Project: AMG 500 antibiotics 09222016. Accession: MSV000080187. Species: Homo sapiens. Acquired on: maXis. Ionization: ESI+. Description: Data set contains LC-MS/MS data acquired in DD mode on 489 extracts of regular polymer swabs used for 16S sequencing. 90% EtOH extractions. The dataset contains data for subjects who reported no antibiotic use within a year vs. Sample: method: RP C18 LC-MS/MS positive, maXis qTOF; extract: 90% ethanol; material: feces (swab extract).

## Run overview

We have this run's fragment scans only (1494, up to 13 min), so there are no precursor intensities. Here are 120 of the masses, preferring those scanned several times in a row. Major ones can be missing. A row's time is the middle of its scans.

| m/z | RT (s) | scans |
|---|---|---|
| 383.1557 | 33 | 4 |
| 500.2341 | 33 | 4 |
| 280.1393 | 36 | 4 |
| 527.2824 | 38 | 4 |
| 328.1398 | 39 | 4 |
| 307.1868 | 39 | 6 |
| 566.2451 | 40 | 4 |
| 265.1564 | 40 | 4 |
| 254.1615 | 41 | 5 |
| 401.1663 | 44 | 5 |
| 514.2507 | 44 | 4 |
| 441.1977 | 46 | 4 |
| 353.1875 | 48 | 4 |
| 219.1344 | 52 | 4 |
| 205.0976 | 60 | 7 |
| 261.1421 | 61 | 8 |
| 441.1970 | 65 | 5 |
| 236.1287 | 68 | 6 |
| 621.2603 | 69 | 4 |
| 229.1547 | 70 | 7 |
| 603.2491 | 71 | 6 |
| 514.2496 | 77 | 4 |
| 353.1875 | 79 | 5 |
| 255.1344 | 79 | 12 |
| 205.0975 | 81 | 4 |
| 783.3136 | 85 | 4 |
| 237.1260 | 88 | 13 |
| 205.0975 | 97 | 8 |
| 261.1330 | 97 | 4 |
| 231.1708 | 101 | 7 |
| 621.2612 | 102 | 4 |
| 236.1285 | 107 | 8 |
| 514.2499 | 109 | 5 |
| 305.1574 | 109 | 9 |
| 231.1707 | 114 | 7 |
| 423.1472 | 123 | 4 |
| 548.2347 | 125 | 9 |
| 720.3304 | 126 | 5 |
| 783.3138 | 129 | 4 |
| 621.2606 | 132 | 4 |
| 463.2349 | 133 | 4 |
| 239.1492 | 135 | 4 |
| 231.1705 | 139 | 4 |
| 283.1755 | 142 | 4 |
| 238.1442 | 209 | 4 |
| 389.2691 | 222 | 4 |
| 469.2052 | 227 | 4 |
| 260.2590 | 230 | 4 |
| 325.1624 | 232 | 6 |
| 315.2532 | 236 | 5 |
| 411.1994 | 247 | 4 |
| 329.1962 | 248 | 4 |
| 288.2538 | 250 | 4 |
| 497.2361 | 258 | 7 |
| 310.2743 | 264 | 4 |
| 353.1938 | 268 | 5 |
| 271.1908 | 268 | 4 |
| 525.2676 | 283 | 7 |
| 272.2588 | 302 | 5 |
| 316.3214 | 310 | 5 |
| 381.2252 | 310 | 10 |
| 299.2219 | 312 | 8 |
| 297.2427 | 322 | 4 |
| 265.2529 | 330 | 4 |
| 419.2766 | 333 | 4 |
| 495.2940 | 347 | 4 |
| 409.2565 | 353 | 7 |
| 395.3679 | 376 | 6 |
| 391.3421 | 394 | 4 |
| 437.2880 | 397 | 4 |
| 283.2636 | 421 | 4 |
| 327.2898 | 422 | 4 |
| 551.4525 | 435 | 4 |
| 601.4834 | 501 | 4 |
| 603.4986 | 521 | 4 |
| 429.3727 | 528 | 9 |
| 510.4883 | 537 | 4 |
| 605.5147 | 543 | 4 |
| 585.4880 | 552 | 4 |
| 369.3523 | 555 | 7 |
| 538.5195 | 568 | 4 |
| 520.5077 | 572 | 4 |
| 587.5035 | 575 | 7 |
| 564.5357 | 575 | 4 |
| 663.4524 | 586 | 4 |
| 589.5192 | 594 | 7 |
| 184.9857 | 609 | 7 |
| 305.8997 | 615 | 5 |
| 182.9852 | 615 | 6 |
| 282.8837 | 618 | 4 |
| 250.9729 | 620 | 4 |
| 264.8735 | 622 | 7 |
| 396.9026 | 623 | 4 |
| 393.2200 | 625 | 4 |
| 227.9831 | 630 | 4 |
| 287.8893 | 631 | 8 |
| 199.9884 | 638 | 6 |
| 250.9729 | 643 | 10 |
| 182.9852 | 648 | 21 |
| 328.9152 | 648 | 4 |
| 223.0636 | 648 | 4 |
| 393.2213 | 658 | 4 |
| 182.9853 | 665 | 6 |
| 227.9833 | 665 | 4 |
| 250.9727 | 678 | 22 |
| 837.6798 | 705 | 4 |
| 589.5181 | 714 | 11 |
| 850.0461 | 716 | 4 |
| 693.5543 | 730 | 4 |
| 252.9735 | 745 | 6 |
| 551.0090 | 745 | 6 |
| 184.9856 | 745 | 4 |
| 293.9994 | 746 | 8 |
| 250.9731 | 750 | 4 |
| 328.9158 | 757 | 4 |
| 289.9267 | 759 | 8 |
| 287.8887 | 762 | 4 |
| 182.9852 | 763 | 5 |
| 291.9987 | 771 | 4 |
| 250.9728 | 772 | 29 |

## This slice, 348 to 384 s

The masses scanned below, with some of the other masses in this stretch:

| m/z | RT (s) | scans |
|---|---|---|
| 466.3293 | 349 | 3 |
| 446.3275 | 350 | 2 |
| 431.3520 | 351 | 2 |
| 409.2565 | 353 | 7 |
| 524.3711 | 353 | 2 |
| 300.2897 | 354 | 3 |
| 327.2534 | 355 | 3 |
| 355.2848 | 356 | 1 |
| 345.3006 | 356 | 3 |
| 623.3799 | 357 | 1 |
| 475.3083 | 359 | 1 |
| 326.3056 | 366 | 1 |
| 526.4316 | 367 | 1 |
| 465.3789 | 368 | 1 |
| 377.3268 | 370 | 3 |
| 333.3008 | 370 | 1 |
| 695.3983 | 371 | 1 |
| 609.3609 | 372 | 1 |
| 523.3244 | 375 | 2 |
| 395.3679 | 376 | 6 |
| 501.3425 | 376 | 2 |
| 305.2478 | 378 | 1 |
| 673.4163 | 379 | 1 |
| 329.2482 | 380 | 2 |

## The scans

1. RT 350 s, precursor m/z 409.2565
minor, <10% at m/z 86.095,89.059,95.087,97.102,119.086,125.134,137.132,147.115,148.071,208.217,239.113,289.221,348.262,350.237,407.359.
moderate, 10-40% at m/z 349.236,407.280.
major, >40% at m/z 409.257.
By mass alone: 137.132 C10H17+, 119.086 C9H11+.

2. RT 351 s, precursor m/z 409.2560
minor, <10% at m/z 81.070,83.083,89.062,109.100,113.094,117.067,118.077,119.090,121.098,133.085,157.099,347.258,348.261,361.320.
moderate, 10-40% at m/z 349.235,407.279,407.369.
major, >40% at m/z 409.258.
Mass differences fit C2H4O2 to 349.235. By mass alone: 133.085 C6H13O3+, 81.070 C6H9+. Possible markers: 133.085 (polyethylene glycol unit).

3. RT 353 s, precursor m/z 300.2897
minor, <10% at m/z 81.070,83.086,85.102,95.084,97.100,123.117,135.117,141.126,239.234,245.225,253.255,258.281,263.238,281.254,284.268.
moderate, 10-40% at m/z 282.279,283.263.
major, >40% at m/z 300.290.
Composition C18H38NO2+; not identified further. (p = 1.00).
Annotated peaks: m/z 300.290 precursor; m/z 283.263 C18H35O2+ (loss of NH3); m/z 282.279 C18H36NO+ (loss of H2O); m/z 141.126 C9H17O+; m/z 135.117 C10H15+; m/z 123.117 C9H15+; m/z 95.084 C7H11+; m/z 83.086 C6H11+; m/z 81.070 C6H9+

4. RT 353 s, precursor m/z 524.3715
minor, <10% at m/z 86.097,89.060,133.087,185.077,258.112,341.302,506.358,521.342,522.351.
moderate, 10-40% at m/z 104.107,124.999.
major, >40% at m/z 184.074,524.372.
[M+H]+ of LPC 18:0, C26H54NO7P (rule-based lipid annotation). Branching and the place of the chain on the backbone are not determined.
Annotated peaks: m/z 524.372 precursor; m/z 506.358 C26H53NO6P+ (loss of H2O); m/z 184.074 C5H15NO4P+; m/z 124.999 C2H6O4P+; m/z 104.107 C5H14NO+; m/z 86.097 C5H12N+

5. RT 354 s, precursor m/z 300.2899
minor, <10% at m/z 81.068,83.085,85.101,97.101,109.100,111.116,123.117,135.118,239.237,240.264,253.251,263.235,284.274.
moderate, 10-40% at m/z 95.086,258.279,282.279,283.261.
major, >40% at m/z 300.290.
Composition C18H38NO2+; not identified further. (p = 1.00).
Annotated peaks: m/z 300.290 precursor; m/z 282.279 C18H36NO+ (loss of H2O); m/z 258.279 C16H36NO+ (loss of C2H2O); m/z 253.251 C17H33O+ (loss of CH5NO); m/z 123.117 C9H15+; m/z 111.116 C8H15+; m/z 97.101 C7H13+; m/z 95.086 C7H11+; m/z 85.101 C6H13+; m/z 83.085 C6H11+
Possible structures for C18H37NO2 [M+H]+ (probability): Palmitoylethanolamide, CCCCCCCCCCCCCCCC(=O)NCCO (0.22); none of these (0.78)

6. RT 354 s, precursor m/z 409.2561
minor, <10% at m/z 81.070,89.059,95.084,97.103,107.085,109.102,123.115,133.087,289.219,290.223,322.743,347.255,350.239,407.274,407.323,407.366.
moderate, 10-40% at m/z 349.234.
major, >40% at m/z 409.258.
Mass differences fit C2H4O2 to 349.234. By mass alone: 107.085 C8H11+, 81.070 C6H9+.

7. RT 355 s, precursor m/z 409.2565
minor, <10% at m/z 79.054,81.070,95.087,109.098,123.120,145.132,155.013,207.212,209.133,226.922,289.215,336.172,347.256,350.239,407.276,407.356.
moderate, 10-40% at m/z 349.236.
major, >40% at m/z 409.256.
Ion formula probably C21H38NaO6+. (p = 0.55).
Annotated peaks: m/z 409.256 precursor; m/z 349.236 C21H33O4+; m/z 289.215 C19H29O2+; m/z 209.133 C16H17+; m/z 81.070 C6H9+; m/z 79.054 C6H7+

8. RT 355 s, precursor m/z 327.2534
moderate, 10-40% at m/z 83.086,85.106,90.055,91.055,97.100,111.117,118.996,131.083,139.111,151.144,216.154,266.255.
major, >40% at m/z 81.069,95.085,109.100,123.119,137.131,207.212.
Composition C19H35O4+; not identified further. (p = 0.98).
Annotated peaks: m/z 139.111 C9H15O+; m/z 137.131 C10H17+; m/z 111.117 C8H15+; m/z 109.100 C8H13+; m/z 97.100 C7H13+; m/z 95.085 C7H11+; m/z 91.055 C7H7+; m/z 83.086 C6H11+; m/z 81.069 C6H9+

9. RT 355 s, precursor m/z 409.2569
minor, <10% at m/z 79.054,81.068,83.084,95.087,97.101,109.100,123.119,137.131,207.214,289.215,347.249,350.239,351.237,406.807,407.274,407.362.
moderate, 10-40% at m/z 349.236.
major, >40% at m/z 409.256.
Likely formula C21H38O6 ([M+Na]+, ion C21H38NaO6+). A better scan would help confirm this. (p = 0.77).
Annotated peaks: m/z 409.256 precursor; m/z 349.236 C21H33O4+; m/z 289.215 C19H29O2+; m/z 109.100 C8H13+; m/z 97.101 C7H13+; m/z 83.084 C6H11+; m/z 79.054 C6H7+

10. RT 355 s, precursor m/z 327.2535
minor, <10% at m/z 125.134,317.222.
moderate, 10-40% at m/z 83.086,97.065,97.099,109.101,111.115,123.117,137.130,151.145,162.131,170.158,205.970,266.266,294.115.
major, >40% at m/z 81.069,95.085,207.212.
Composition C19H35O4+; not identified further. (p = 0.94).
Annotated peaks: m/z 123.117 C9H15+; m/z 109.101 C8H13+; m/z 97.065 C6H9O+; m/z 95.085 C7H11+; m/z 83.086 C6H11+; m/z 81.069 C6H9+

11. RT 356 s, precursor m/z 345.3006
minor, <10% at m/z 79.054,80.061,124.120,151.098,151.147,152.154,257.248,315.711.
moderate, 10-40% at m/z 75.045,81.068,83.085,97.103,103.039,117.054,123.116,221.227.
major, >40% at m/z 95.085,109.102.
Composition C20H41O4+; not identified further. (p = 0.95).
Annotated peaks: m/z 151.147 C11H19+; m/z 123.116 C9H15+; m/z 117.054 C5H9O3+; m/z 109.102 C8H13+; m/z 103.039 C4H7O3+; m/z 95.085 C7H11+; m/z 83.085 C6H11+; m/z 79.054 C6H7+; m/z 75.045 C3H7O2+

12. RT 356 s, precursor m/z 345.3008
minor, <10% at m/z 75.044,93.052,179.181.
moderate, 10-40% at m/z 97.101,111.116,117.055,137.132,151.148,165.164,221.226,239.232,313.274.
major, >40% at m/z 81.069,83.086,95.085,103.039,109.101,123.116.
Likely formula C20H40O4 ([M+H]+, ion C20H41O4+). (p = 0.91).
Annotated peaks: m/z 165.164 C12H21+; m/z 151.148 C11H19+; m/z 137.132 C10H17+; m/z 123.116 C9H15+; m/z 117.055 C5H9O3+; m/z 111.116 C8H15+; m/z 109.101 C8H13+; m/z 103.039 C4H7O3+; m/z 97.101 C7H13+; m/z 95.085 C7H11+; m/z 83.086 C6H11+; m/z 81.069 C6H9+; m/z 75.044 C3H7O2+
Possible structures for C20H40O4 [M+H]+ (probability): 3-[(Z)-2-methoxyhexadec-4-enoxy]propane-1,2-diol, CCCCCCCCCCCC=CCC(COCC(O)CO)OC (0.24); none of these (0.76)

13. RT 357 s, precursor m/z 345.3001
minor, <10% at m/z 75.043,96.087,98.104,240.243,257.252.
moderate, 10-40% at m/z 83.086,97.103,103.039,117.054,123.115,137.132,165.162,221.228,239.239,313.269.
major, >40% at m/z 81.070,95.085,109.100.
Composition C20H41O4+; not identified further. A better scan would help confirm this. (p = 0.93).
Annotated peaks: m/z 137.132 C10H17+; m/z 117.054 C5H9O3+; m/z 109.100 C8H13+; m/z 103.039 C4H7O3+; m/z 95.085 C7H11+; m/z 83.086 C6H11+; m/z 81.070 C6H9+

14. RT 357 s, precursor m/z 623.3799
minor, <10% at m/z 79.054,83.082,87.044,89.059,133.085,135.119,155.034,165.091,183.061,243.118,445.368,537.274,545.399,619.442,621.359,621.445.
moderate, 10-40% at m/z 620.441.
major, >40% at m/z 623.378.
By mass alone: 89.059 C4H9O2+, 87.044 C4H7O2+, 79.054 C6H7+. Possible markers: 89.059 (polyethylene glycol unit).

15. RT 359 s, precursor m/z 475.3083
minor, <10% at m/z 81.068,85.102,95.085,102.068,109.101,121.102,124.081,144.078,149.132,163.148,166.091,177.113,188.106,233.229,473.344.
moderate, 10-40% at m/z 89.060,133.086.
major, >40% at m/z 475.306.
By mass alone: 163.148 C12H19+, 149.132 C11H17+, 133.086 C6H13O3+, 109.101 C8H13+, 89.060 C4H9O2+. Possible markers: 133.086 (polyethylene glycol unit), 89.060 (polyethylene glycol unit).

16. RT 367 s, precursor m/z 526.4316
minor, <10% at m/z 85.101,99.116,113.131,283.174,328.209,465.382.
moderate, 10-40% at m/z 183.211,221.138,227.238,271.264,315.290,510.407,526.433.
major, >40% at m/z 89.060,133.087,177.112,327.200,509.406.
Likely formula C27H56O8 ([M+NH4]+, ion C27H60NO8+).

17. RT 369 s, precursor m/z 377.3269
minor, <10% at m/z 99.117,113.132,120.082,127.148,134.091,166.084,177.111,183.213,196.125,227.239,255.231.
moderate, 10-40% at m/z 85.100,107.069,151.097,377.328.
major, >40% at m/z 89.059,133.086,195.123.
Likely formula C21H44O5 ([M+H]+, ion C21H45O5+). (p = 0.98).
Annotated peaks: m/z 377.328 precursor; m/z 195.123 C8H19O5+; m/z 151.097 C6H15O4+; m/z 127.148 C9H19+; m/z 113.132 C8H17+; m/z 107.069 C4H11O3+; m/z 99.117 C7H15+; m/z 85.100 C6H13+
Possible structures for C21H44O5 [M+H]+ (probability): 2-[2-[2-(2-tridecoxyethoxy)ethoxy]ethoxy]ethanol, CCCCCCCCCCCCCOCCOCCOCCOCCO (0.43); 2-[2-[2-[2-(11-methyldodecoxy)ethoxy]ethoxy]ethoxy]ethanol, CC(C)CCCCCCCCCCOCCOCCOCCOCCO (0.05); none of these (0.52)

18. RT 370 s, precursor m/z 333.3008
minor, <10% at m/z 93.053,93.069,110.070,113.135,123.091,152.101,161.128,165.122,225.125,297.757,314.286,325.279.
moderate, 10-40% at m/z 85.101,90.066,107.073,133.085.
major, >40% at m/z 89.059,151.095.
Likely formula C19H40O4 ([M+H]+, ion C19H41O4+). (p = 0.80).
Annotated peaks: m/z 151.095 C6H15O4+; m/z 93.069 C7H9+; m/z 93.053 C3H9O3+; m/z 85.101 C6H13+
Possible structures for C19H40O4 [M+H]+ (probability): 2-[2-(2-tridecoxyethoxy)ethoxy]ethanol, CCCCCCCCCCCCCOCCOCCOCCO (0.39); none of these (0.61)

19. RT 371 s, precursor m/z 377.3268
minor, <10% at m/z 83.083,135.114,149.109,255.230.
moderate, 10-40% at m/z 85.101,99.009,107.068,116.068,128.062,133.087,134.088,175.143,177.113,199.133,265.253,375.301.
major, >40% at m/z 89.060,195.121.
Composition C21H45O5+; not identified further. A better scan would help confirm this.

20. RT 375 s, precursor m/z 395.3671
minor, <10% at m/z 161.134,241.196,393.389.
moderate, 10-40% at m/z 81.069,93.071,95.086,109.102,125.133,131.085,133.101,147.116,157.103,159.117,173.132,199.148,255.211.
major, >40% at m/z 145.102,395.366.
Ion formula probably C29H47+. (p = 0.88).
Annotated peaks: m/z 395.366 precursor; m/z 255.211 C19H27+; m/z 199.148 C15H19+; m/z 173.132 C13H17+; m/z 159.117 C12H15+; m/z 147.116 C11H15+; m/z 133.101 C10H13+; m/z 131.085 C10H11+; m/z 125.133 C9H17+; m/z 109.102 C8H13+; m/z 95.086 C7H11+; m/z 93.071 C7H9+; m/z 81.069 C6H9+
Possible structures (probability): Ikshusterol, CCC(CCC(C)C1CCC2C3C(O)C=C4CC(O)CCC4(C)C3CCC12C)C(C)C as [M+H-2H2O]+ (0.19); Stigmast-4-ene-3,6-diol, CCC(CCC(C)C1CCC2C3CC(O)C4=CC(O)CCC4(C)C3CCC12C)C(C)C as [M+H-2H2O]+ (0.04); CCC(CCC(C)C1CCC2C3C=CC4=CC=CCC4(C)C3CCC12C)C(C)C as [M+H]+ (0.04); none of these (0.73)

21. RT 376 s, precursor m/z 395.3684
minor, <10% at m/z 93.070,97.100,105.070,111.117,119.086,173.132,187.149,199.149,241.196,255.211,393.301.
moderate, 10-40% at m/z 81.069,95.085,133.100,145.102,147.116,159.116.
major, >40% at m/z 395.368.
Ion formula probably C29H47+. (p = 0.88).
Annotated peaks: m/z 395.368 precursor; m/z 255.211 C19H27+; m/z 173.132 C13H17+; m/z 159.116 C12H15+; m/z 147.116 C11H15+; m/z 145.102 C11H13+; m/z 133.100 C10H13+; m/z 119.086 C9H11+; m/z 111.117 C8H15+; m/z 105.070 C8H9+; m/z 95.085 C7H11+; m/z 93.070 C7H9+; m/z 81.069 C6H9+
Possible structures (probability): Ikshusterol, CCC(CCC(C)C1CCC2C3C(O)C=C4CC(O)CCC4(C)C3CCC12C)C(C)C as [M+H-2H2O]+ (0.19); Stigmast-4-ene-3,6-diol, CCC(CCC(C)C1CCC2C3CC(O)C4=CC(O)CCC4(C)C3CCC12C)C(C)C as [M+H-2H2O]+ (0.04); CCC(CCC(C)C1CCC2C3C=CC4=CC=CCC4(C)C3CCC12C)C(C)C as [M+H]+ (0.04); none of these (0.73)

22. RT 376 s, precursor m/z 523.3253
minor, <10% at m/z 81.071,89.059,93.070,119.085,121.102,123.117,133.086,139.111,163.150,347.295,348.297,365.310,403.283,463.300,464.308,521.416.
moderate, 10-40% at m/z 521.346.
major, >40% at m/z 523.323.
Ion formula probably C27H48NaO8+. A better scan would help confirm this.

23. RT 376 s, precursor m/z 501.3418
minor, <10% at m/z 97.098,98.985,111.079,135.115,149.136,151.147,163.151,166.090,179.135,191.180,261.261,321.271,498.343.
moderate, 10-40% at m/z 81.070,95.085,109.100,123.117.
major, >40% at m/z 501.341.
Ion formula probably C27H49O8+. A better scan would help confirm this.

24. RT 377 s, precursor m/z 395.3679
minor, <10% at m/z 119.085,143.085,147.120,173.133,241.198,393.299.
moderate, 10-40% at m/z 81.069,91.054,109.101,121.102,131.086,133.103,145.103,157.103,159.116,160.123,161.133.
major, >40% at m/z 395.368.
Ion formula probably C29H47+.

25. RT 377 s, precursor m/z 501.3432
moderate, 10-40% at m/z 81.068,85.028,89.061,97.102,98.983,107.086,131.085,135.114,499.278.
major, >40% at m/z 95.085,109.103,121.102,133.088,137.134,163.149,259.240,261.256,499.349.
Ion formula probably C27H49O8+. A better scan would help confirm this.

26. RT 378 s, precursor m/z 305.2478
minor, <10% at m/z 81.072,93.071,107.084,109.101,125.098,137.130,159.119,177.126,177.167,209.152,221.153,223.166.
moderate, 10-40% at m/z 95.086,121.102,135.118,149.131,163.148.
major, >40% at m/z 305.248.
Composition C20H33O2+; not identified further.

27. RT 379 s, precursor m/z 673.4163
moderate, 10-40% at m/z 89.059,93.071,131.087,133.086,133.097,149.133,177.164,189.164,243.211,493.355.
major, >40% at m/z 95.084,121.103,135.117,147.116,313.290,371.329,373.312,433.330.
Ion formula probably C35H61O12+.

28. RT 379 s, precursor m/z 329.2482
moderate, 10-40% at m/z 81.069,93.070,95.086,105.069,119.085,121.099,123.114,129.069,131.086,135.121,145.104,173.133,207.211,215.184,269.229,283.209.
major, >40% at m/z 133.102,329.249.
By mass alone: 173.133 C13H17+, 129.069 C10H9+, 119.085 C9H11+, 93.070 C7H9+.

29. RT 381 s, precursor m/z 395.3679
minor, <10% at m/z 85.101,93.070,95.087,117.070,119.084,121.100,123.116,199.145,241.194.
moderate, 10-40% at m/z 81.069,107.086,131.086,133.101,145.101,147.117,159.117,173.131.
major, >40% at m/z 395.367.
Ion formula probably C29H47+. (p = 0.88). Likely class: Steroids and steroid derivatives.
Annotated peaks: m/z 395.367 precursor; m/z 241.194 C18H25+; m/z 159.117 C12H15+; m/z 147.117 C11H15+; m/z 145.101 C11H13+; m/z 133.101 C10H13+; m/z 131.086 C10H11+; m/z 123.116 C9H15+; m/z 121.100 C9H13+; m/z 119.084 C9H11+; m/z 117.070 C9H9+; m/z 107.086 C8H11+; m/z 93.070 C7H9+; m/z 85.101 C6H13+; m/z 81.069 C6H9+
Possible structures (probability): Ikshusterol, CCC(CCC(C)C1CCC2C3C(O)C=C4CC(O)CCC4(C)C3CCC12C)C(C)C as [M+H-2H2O]+ (0.19); Stigmast-4-ene-3,6-diol, CCC(CCC(C)C1CCC2C3CC(O)C4=CC(O)CCC4(C)C3CCC12C)C(C)C as [M+H-2H2O]+ (0.04); CCC(CCC(C)C1CCC2C3C=CC4=CC=CCC4(C)C3CCC12C)C(C)C as [M+H]+ (0.04); none of these (0.73)

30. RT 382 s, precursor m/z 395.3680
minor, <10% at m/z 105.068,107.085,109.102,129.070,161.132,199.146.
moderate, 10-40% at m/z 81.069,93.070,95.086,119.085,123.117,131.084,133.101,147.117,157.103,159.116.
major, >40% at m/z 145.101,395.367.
Ion formula probably C29H47+. (p = 0.88).
Annotated peaks: m/z 395.367 precursor; m/z 161.132 C12H17+; m/z 159.116 C12H15+; m/z 147.117 C11H15+; m/z 145.101 C11H13+; m/z 133.101 C10H13+; m/z 129.070 C10H9+; m/z 123.117 C9H15+; m/z 119.085 C9H11+; m/z 109.102 C8H13+; m/z 107.085 C8H11+; m/z 95.086 C7H11+; m/z 93.070 C7H9+; m/z 81.069 C6H9+
Possible structures (probability): Ikshusterol, CCC(CCC(C)C1CCC2C3C(O)C=C4CC(O)CCC4(C)C3CCC12C)C(C)C as [M+H-2H2O]+ (0.19); Stigmast-4-ene-3,6-diol, CCC(CCC(C)C1CCC2C3CC(O)C4=CC(O)CCC4(C)C3CCC12C)C(C)C as [M+H-2H2O]+ (0.04); CCC(CCC(C)C1CCC2C3C=CC4=CC=CCC4(C)C3CCC12C)C(C)C as [M+H]+ (0.04); none of these (0.73)

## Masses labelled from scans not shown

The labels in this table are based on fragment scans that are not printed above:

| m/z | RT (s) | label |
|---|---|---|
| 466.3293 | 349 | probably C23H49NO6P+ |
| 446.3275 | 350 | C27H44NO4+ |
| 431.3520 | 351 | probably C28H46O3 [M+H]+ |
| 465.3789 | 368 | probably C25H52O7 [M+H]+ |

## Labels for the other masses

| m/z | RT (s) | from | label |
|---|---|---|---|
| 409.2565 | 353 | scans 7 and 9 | probably C21H38O6 [M+Na]+ |
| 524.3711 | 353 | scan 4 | LPC 18:0, C26H54NO7P [M+H]+ |
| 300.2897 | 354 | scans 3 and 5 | C18H38NO2+ |
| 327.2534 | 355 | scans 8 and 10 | C19H35O4+ |
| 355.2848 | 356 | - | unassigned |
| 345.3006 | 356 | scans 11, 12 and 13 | probably C20H40O4 [M+H]+ |
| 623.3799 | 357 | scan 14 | unassigned |
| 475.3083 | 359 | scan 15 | unassigned |
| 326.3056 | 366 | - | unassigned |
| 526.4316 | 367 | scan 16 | probably C27H56O8 [M+NH4]+ |
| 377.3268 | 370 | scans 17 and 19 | probably C21H44O5 [M+H]+ |
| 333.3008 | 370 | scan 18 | probably C19H40O4 [M+H]+ |
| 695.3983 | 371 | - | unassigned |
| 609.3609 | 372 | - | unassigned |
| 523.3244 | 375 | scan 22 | tentatively C27H48NaO8+ |
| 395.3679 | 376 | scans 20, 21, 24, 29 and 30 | tentatively C29H47+ |
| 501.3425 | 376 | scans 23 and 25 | tentatively C27H49O8+ |
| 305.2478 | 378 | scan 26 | probably C20H33O2+ |
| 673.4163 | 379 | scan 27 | tentatively C35H61O12+ |
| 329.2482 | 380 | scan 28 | unassigned |